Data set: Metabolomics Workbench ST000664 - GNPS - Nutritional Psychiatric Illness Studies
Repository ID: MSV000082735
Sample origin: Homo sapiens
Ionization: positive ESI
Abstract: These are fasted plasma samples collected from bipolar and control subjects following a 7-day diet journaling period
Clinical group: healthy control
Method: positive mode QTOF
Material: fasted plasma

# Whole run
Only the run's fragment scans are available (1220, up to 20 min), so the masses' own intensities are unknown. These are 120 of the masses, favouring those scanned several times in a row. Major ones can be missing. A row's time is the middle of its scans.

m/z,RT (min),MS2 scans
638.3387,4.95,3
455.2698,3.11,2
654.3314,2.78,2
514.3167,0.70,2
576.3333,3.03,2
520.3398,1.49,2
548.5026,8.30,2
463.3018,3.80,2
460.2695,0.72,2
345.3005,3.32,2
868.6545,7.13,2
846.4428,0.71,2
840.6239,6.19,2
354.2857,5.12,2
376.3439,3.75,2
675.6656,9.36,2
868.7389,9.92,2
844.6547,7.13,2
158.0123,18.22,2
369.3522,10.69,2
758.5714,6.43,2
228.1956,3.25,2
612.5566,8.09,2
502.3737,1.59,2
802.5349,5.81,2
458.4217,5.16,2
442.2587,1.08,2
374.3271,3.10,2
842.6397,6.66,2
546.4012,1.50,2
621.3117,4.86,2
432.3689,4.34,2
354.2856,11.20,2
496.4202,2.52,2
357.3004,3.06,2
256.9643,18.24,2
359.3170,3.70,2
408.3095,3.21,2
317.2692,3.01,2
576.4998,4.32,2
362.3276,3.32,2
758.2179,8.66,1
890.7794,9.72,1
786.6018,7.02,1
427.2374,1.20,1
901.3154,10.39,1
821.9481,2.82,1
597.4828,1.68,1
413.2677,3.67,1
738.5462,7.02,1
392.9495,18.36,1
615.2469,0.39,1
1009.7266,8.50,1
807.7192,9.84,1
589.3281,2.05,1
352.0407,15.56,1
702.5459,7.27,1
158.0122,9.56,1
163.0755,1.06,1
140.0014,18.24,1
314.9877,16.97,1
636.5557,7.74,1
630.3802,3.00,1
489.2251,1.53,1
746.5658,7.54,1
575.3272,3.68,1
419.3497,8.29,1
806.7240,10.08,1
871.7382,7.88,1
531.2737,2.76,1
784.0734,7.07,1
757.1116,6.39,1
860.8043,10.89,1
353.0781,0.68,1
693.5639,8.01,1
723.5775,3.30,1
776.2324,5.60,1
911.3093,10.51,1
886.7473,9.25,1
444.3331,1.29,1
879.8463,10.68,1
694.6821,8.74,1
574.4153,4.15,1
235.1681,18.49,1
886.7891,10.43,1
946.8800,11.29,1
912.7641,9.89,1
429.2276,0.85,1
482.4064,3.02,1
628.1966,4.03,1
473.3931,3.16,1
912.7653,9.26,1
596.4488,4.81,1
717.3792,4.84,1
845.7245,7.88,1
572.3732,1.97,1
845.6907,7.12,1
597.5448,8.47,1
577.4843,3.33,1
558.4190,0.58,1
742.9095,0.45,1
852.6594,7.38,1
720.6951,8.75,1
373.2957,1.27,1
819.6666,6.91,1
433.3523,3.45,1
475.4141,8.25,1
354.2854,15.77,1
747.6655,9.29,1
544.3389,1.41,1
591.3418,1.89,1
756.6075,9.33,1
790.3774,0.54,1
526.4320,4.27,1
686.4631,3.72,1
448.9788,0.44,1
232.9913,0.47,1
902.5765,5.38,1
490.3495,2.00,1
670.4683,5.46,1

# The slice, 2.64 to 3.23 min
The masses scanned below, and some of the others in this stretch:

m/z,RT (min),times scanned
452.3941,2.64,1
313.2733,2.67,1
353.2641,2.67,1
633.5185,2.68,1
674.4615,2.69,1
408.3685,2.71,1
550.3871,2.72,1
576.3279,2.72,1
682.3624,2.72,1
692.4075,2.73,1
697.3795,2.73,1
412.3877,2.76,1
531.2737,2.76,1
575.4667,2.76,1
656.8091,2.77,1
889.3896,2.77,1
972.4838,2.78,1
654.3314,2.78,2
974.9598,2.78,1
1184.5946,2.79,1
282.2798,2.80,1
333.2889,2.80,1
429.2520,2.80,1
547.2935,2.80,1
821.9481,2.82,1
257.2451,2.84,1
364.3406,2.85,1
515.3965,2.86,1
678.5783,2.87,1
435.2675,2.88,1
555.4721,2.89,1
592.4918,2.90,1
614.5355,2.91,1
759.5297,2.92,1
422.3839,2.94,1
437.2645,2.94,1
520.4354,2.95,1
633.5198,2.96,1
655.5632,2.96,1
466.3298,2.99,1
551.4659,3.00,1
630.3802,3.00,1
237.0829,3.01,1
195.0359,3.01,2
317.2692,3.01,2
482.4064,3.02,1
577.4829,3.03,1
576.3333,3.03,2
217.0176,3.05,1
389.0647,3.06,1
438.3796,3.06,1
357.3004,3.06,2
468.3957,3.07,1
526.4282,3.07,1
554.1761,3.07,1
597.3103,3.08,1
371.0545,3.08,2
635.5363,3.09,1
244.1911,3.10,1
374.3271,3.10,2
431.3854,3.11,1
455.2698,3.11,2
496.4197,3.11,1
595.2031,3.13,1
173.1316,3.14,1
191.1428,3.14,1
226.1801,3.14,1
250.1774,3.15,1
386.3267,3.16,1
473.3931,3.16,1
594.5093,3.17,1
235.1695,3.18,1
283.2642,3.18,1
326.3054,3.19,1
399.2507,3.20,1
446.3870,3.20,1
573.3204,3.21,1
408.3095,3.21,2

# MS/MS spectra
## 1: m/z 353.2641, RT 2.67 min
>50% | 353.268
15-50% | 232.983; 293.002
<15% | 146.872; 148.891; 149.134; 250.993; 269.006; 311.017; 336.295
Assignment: Ion formula probably C19H38NaO4+. This ion alone may not settle the call.

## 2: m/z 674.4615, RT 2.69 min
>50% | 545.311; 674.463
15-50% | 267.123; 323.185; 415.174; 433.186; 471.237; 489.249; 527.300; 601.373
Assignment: [M+NH4]+ of C39H60O8, probably CC(C)(C)c1cc(CCC(=O)OCC(CO)(CO)COC(=O)CCc2cc(C(C)(C)C)c(O)c(C(C)(C)C)c2)cc(C(C)(C)C)c1O. Likely class: Benzene and substituted derivatives.
Annotated peaks:
- 267.123 C14H19O5+
- 323.185 C18H27O5+
- 433.186 C23H29O8+
- 489.249 C27H37O8+
- 545.311 C31H45O8+
- 601.373 C35H53O8+
- 674.463 precursor
Possible structures for C39H60O8 [M+NH4]+ (probability):
- CC(C)(C)c1cc(CCC(=O)OCC(CO)(CO)COC(=O)CCc2cc(C(C)(C)C)c(O)c(C(C)(C)C)c2)cc(C(C)(C)C)c1O, p=71%
- something else, p=29%

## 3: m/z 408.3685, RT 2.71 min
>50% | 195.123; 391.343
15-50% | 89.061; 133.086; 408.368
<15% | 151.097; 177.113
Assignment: [M+NH4]+ of C22H46O5; a weak lead is 2-[2-[2-(2-tetradecoxyethoxy)ethoxy]ethoxy]ethanol, CCCCCCCCCCCCCCOCCOCCOCCOCCO or something close to it. Likely class: Organooxygen compounds.
Annotated peaks:
- 151.097 C6H15O4+
- 195.123 C8H19O5+
- 391.343 C22H47O5+
- 408.368 precursor

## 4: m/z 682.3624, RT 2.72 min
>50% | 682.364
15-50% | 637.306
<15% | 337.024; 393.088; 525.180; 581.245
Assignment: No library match. Ranked ion formulas (unconfirmed): C31H56NO15+ 0.16. Neutral losses: C2H7N to 637.306.

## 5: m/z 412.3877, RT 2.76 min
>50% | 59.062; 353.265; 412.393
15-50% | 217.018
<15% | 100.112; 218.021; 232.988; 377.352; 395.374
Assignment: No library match. No formula scored well. Neutral losses: H2O + NH3 to 377.352. Fragments with one fitting formula: 100.112 C6H14N+.

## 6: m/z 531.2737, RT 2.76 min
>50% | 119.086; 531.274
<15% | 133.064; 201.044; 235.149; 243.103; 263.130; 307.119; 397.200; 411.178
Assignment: Ion formula probably C33H39O6+. This ion alone may not settle the call.
Annotated peaks:
- 119.086 C9H11+
- 133.064 C9H9O+
- 235.149 C18H19+
- 243.103 C15H15O3+
- 263.130 C15H19O4+
- 307.119 C16H19O6+
- 397.200 C24H29O5+
- 531.274 precursor

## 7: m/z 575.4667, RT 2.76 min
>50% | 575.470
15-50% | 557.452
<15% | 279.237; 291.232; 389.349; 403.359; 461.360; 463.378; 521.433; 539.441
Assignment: Ion formula probably C36H63O5+. This scan alone may not settle the call.

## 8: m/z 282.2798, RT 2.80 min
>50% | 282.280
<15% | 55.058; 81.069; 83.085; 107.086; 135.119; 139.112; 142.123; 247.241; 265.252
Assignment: A weak lead: FA 18:1 amide, C18H35NO, [M+H]+.
Annotated peaks:
- 81.069 C6H9+
- 83.085 C6H11+
- 107.086 C8H11+
- 139.112 C9H15O+
- 142.123 C8H16NO+
- 247.241 C18H31+
- 265.252 C18H33O+
- 282.280 precursor

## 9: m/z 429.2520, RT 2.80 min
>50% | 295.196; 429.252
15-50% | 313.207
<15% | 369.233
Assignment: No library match. Ranked ion formulas (unconfirmed): C19H43O6P2+ 0.11. Neutral losses: C2H4O2 to 369.233.

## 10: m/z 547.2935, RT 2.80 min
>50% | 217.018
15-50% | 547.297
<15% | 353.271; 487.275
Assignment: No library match. Ranked ion formulas (unconfirmed): C27H47O9S+ 0.15.

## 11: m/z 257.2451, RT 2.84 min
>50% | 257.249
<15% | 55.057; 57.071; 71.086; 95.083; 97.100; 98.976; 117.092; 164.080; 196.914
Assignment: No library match. No formula scored well. Fragments with one fitting formula: 97.100 C7H13+.

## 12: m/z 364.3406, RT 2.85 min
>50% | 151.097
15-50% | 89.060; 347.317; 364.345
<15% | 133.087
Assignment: [M+NH4]+ of C20H42O4; a weak lead is 2-[2-(2-tetradecoxyethoxy)ethoxy]ethanol, CCCCCCCCCCCCCCOCCOCCOCCO or something close to it. Likely class: Organooxygen compounds.
Annotated peaks:
- 151.097 C6H15O4+
- 347.317 C20H43O4+
- 364.345 precursor

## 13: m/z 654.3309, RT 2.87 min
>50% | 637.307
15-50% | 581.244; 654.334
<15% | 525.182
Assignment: Ion formula probably C33H54NO8P2+.
Annotated peaks:
- 525.182 C25H35O8P2+
- 581.244 C29H43O8P2+
- 637.307 C33H51O8P2+
- 654.334 precursor
Possible structures for C33H50O8P2 [M+NH4]+ (probability):
- CC(C)(C)c1ccc(OP2(=O)OCC3(CO2)COP(=O)(Oc2ccc(C(C)(C)C)cc2C(C)(C)C)OC3)c(C(C)(C)C)c1, p=38%
- something else, p=62%

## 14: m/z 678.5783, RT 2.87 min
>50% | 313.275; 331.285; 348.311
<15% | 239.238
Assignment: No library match. Ranked ion formulas (unconfirmed): C38H81NO6P+ 0.23.

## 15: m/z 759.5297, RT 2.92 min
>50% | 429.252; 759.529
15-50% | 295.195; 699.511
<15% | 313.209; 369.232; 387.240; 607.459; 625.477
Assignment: A weak lead: PC 32:4;O, C40H72NO9P, [M+NH4]+. This scan alone may not settle the call.
Annotated peaks:
- 699.511 C38H72N2O7P+
- 759.529 precursor

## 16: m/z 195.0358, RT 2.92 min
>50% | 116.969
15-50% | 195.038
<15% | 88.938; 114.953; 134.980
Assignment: Likely inorganic or metal-containing ion.

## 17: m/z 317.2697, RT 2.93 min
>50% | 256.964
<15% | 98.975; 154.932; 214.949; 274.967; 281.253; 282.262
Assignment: Likely formula C18H36O4 ([M+H]+, ion C18H37O4+). Much of the strong signal is not assigned to this ion.

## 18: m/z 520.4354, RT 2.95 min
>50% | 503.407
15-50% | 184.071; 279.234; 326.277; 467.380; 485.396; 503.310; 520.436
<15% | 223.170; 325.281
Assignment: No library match. No formula scored well. Neutral losses: NH3 to 503.407, H2O + NH3 to 485.396.

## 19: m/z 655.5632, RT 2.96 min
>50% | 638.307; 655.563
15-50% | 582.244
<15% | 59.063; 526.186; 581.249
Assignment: Ion formula probably C38H75N2O6+. This ion alone may not settle the call. Much of the strong signal is not assigned to this ion.

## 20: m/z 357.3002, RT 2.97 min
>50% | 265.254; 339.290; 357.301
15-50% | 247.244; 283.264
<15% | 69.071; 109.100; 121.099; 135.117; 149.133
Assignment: Composition C21H41O4+; not identified further. Likely class: Glycerolipids.
Annotated peaks:
- 109.100 C8H13+
- 135.117 C10H15+
- 149.133 C11H17+
- 247.244 C18H31+
- 265.254 C18H33O+
- 283.264 C18H35O2+
- 339.290 C21H39O3+
- 357.301 precursor

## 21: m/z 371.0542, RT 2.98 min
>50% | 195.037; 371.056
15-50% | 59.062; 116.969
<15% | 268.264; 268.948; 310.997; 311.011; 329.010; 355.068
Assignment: Likely metal adduct ion. This scan alone may not settle the call.

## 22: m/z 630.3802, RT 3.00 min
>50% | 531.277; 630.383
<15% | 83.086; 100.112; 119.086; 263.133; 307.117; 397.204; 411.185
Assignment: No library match. Ranked ion formulas (unconfirmed): C39H52NO6+ 0.20. Fragments with one fitting formula: 119.086 C9H11+, 100.112 C6H14N+.

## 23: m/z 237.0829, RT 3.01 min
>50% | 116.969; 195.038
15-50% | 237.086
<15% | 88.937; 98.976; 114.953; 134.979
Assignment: Likely inorganic or metal-containing ion.

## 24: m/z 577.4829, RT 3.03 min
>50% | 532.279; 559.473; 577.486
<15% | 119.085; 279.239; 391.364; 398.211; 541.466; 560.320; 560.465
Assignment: Ion formula probably C36H65O5+. This scan alone may not settle the call.
Annotated peaks:
- 119.085 C9H11+
- 541.466 C36H61O3+
- 559.473 C36H63O4+
- 577.486 precursor

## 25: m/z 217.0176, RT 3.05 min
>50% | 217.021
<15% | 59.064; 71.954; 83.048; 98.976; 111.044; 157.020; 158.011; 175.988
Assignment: Likely iron adduct ion: FeC10H11NO+.

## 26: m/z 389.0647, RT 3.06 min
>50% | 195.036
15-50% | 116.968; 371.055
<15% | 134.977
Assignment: Possibly a dimer of the ion at 195.036. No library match. No formula scored well. Neutral losses: H2O to 371.055.

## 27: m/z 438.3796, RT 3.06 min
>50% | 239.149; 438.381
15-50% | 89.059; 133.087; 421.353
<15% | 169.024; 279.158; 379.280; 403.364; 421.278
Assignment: Likely formula C23H48O6 ([M+NH4]+, ion C23H52NO6+). Likely class: Organooxygen compounds. This scan alone may not settle the call.
Annotated peaks:
- 239.149 C10H23O6+
- 421.353 C23H49O6+
- 438.381 precursor
Possible structures for C23H48O6 [M+NH4]+ (probability):
- 2-[2-[2-[2-(2-tridecoxyethoxy)ethoxy]ethoxy]ethoxy]ethanol, CCCCCCCCCCCCCOCCOCCOCCOCCOCCO, p=34%
- something else, p=66%

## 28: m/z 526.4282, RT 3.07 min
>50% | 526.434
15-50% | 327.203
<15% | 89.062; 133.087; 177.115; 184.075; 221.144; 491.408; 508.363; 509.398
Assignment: Likely formula C27H56O8 ([M+NH4]+, ion C27H60NO8+). Likely class: Organooxygen compounds.
Annotated peaks:
- 327.203 C14H31O8+
- 526.434 precursor

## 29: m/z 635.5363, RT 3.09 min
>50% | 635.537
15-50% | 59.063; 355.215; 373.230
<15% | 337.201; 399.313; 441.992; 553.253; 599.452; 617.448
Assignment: Ion formula probably C38H71N2O5+. This ion alone may not settle the call.

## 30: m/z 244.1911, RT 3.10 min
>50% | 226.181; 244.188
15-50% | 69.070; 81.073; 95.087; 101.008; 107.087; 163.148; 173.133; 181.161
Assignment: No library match. No formula scored well. Neutral losses: H2O to 226.181. Fragments with one fitting formula: 95.087 C7H11+, 69.070 C5H9+.

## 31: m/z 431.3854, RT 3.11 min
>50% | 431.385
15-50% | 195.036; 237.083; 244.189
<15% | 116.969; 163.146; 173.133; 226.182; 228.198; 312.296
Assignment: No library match. No formula scored well. Fragments with one fitting formula: 173.133 C13H17+.

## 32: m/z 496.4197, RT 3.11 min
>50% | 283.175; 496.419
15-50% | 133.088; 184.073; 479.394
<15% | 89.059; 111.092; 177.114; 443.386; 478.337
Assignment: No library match. No formula scored well. Neutral losses: NH3 to 479.394. Fragments with one fitting formula: 111.092 C6H11N2+, 89.059 C4H9O2+.

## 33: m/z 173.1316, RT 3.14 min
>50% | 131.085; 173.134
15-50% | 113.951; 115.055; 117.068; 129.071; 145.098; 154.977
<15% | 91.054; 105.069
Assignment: Ion formula probably C13H17+. This scan alone may not settle the call.
Annotated peaks:
- 91.054 C7H7+
- 105.069 C8H9+
- 115.055 C9H7+
- 129.071 C10H9+
- 131.085 C10H11+
- 173.134 precursor

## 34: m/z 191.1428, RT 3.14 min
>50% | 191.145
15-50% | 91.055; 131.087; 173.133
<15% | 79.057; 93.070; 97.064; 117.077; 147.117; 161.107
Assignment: Composition C13H19O+; not identified further.
Annotated peaks:
- 91.055 C7H7+
- 93.070 C7H9+
- 97.064 C6H9O+
- 147.117 C11H15+
- 173.133 C13H17+
- 191.145 precursor

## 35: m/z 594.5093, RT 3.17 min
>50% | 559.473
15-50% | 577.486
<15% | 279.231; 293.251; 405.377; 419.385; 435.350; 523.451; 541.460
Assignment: Likely formula C36H64O5 ([M+NH4]+, ion C36H68NO5+).
Annotated peaks:
- 279.231 C18H31O2+
- 405.377 C27H49O2+
- 435.350 C27H47O4+
- 523.451 C36H59O2+
- 541.460 C36H61O3+
- 559.473 C36H63O4+
- 577.486 C36H65O5+

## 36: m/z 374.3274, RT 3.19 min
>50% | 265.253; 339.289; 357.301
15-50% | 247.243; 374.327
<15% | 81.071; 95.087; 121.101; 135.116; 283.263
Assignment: [M+NH4]+ of MG 18:1, C21H40O4.
Annotated peaks:
- 81.071 C6H9+
- 95.087 C7H11+
- 121.101 C9H13+
- 135.116 C10H15+
- 247.243 C18H31+
- 265.253 C18H33O+
- 283.263 C18H35O2+
- 339.289 C21H39O3+
- 357.301 C21H41O4+
- 374.327 precursor

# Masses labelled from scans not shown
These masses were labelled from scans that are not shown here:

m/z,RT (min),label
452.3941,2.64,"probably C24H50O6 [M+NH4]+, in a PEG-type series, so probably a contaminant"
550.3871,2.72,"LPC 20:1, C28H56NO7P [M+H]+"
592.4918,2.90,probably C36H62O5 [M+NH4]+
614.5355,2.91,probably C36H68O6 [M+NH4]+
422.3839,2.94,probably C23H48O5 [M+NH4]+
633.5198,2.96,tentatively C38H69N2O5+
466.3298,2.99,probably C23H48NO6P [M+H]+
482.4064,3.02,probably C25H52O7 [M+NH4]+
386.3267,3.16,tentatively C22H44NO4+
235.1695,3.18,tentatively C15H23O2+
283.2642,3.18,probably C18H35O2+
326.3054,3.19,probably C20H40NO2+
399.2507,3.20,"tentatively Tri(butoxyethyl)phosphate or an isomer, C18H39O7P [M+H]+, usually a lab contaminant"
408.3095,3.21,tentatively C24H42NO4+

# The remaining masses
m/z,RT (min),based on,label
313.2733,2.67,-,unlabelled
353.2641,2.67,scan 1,tentatively C19H38NaO4+
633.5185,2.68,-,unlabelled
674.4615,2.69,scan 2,"likely CC(C)(C)c1cc(CCC(=O)OCC(CO)(CO)COC(=O)CCc2cc(C(C)(C)C)c(O)c(C(C)(C)C)c2)cc(C(C)(C)C)c1O, C39H60O8 [M+NH4]+, usually a lab contaminant"
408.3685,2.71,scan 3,"tentatively 2-[2-[2-(2-tetradecoxyethoxy)ethoxy]ethoxy]ethanol or an isomer, C22H46O5 [M+NH4]+, usually a lab contaminant"
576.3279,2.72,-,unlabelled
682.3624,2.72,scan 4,unlabelled
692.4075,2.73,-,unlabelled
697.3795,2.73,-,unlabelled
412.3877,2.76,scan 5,unlabelled
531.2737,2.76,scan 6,tentatively C33H39O6+
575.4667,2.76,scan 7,tentatively C36H63O5+
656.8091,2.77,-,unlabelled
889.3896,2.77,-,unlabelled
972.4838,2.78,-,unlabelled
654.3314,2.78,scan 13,tentatively C33H54NO8P2+
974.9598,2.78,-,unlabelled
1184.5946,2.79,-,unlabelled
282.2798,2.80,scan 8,"tentatively FA 18:1 amide, C18H35NO [M+H]+, usually a lab contaminant"
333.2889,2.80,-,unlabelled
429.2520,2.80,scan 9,unlabelled
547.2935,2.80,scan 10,unlabelled
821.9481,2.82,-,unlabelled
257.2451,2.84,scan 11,unlabelled
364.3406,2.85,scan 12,"tentatively 2-[2-(2-tetradecoxyethoxy)ethoxy]ethanol or an isomer, C20H42O4 [M+NH4]+, usually a lab contaminant"
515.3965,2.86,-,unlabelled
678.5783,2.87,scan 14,unlabelled
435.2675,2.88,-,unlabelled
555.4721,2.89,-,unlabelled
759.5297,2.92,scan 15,"tentatively PC 32:4;O, C40H72NO9P [M+NH4]+"
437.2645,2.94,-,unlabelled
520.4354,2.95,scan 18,unlabelled
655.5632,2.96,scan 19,tentatively C38H75N2O6+ (the spectrum may be mixed)
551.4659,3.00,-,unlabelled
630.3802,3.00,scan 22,unlabelled
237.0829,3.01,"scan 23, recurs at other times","probably an inorganic or metal-containing ion (perhaps background, or a peak's tail)"
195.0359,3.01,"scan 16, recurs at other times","probably an inorganic or metal-containing ion (perhaps background, or a peak's tail)"
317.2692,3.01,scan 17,probably C18H36O4 [M+H]+ (the spectrum may be mixed)
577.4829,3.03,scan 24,tentatively C36H65O5+
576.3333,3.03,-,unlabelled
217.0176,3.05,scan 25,probably an iron adduct ion
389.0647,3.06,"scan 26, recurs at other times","unlabelled (perhaps background, or a peak's tail)"
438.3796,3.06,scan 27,probably C23H48O6 [M+NH4]+
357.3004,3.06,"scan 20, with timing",probably [M+H]+ of the molecule that gives 374.3271 (MG 18:1)
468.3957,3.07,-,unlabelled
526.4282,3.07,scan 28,probably C27H56O8 [M+NH4]+
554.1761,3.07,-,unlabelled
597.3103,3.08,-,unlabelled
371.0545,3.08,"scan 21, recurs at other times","probably a metal adduct ion (perhaps background, or a peak's tail)"
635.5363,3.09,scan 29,tentatively C38H71N2O5+
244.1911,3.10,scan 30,unlabelled
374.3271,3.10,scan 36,"MG 18:1, C21H40O4 [M+NH4]+"
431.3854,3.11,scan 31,unlabelled
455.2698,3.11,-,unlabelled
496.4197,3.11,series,"likely a PEG-type polymer or detergent, one of a series with steps of C2H4O"
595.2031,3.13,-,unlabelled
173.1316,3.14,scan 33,tentatively C13H17+
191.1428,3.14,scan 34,C13H19O+
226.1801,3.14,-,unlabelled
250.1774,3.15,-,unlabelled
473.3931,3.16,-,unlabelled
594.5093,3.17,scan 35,probably C36H64O5 [M+NH4]+
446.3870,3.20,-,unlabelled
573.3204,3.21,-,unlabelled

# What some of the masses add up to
- At 3.10 min, 2 masses probably come from one molecule, MG 18:1 (C21H40O4): 374.3271 [M+NH4]+ and 357.3004 [M+H]+.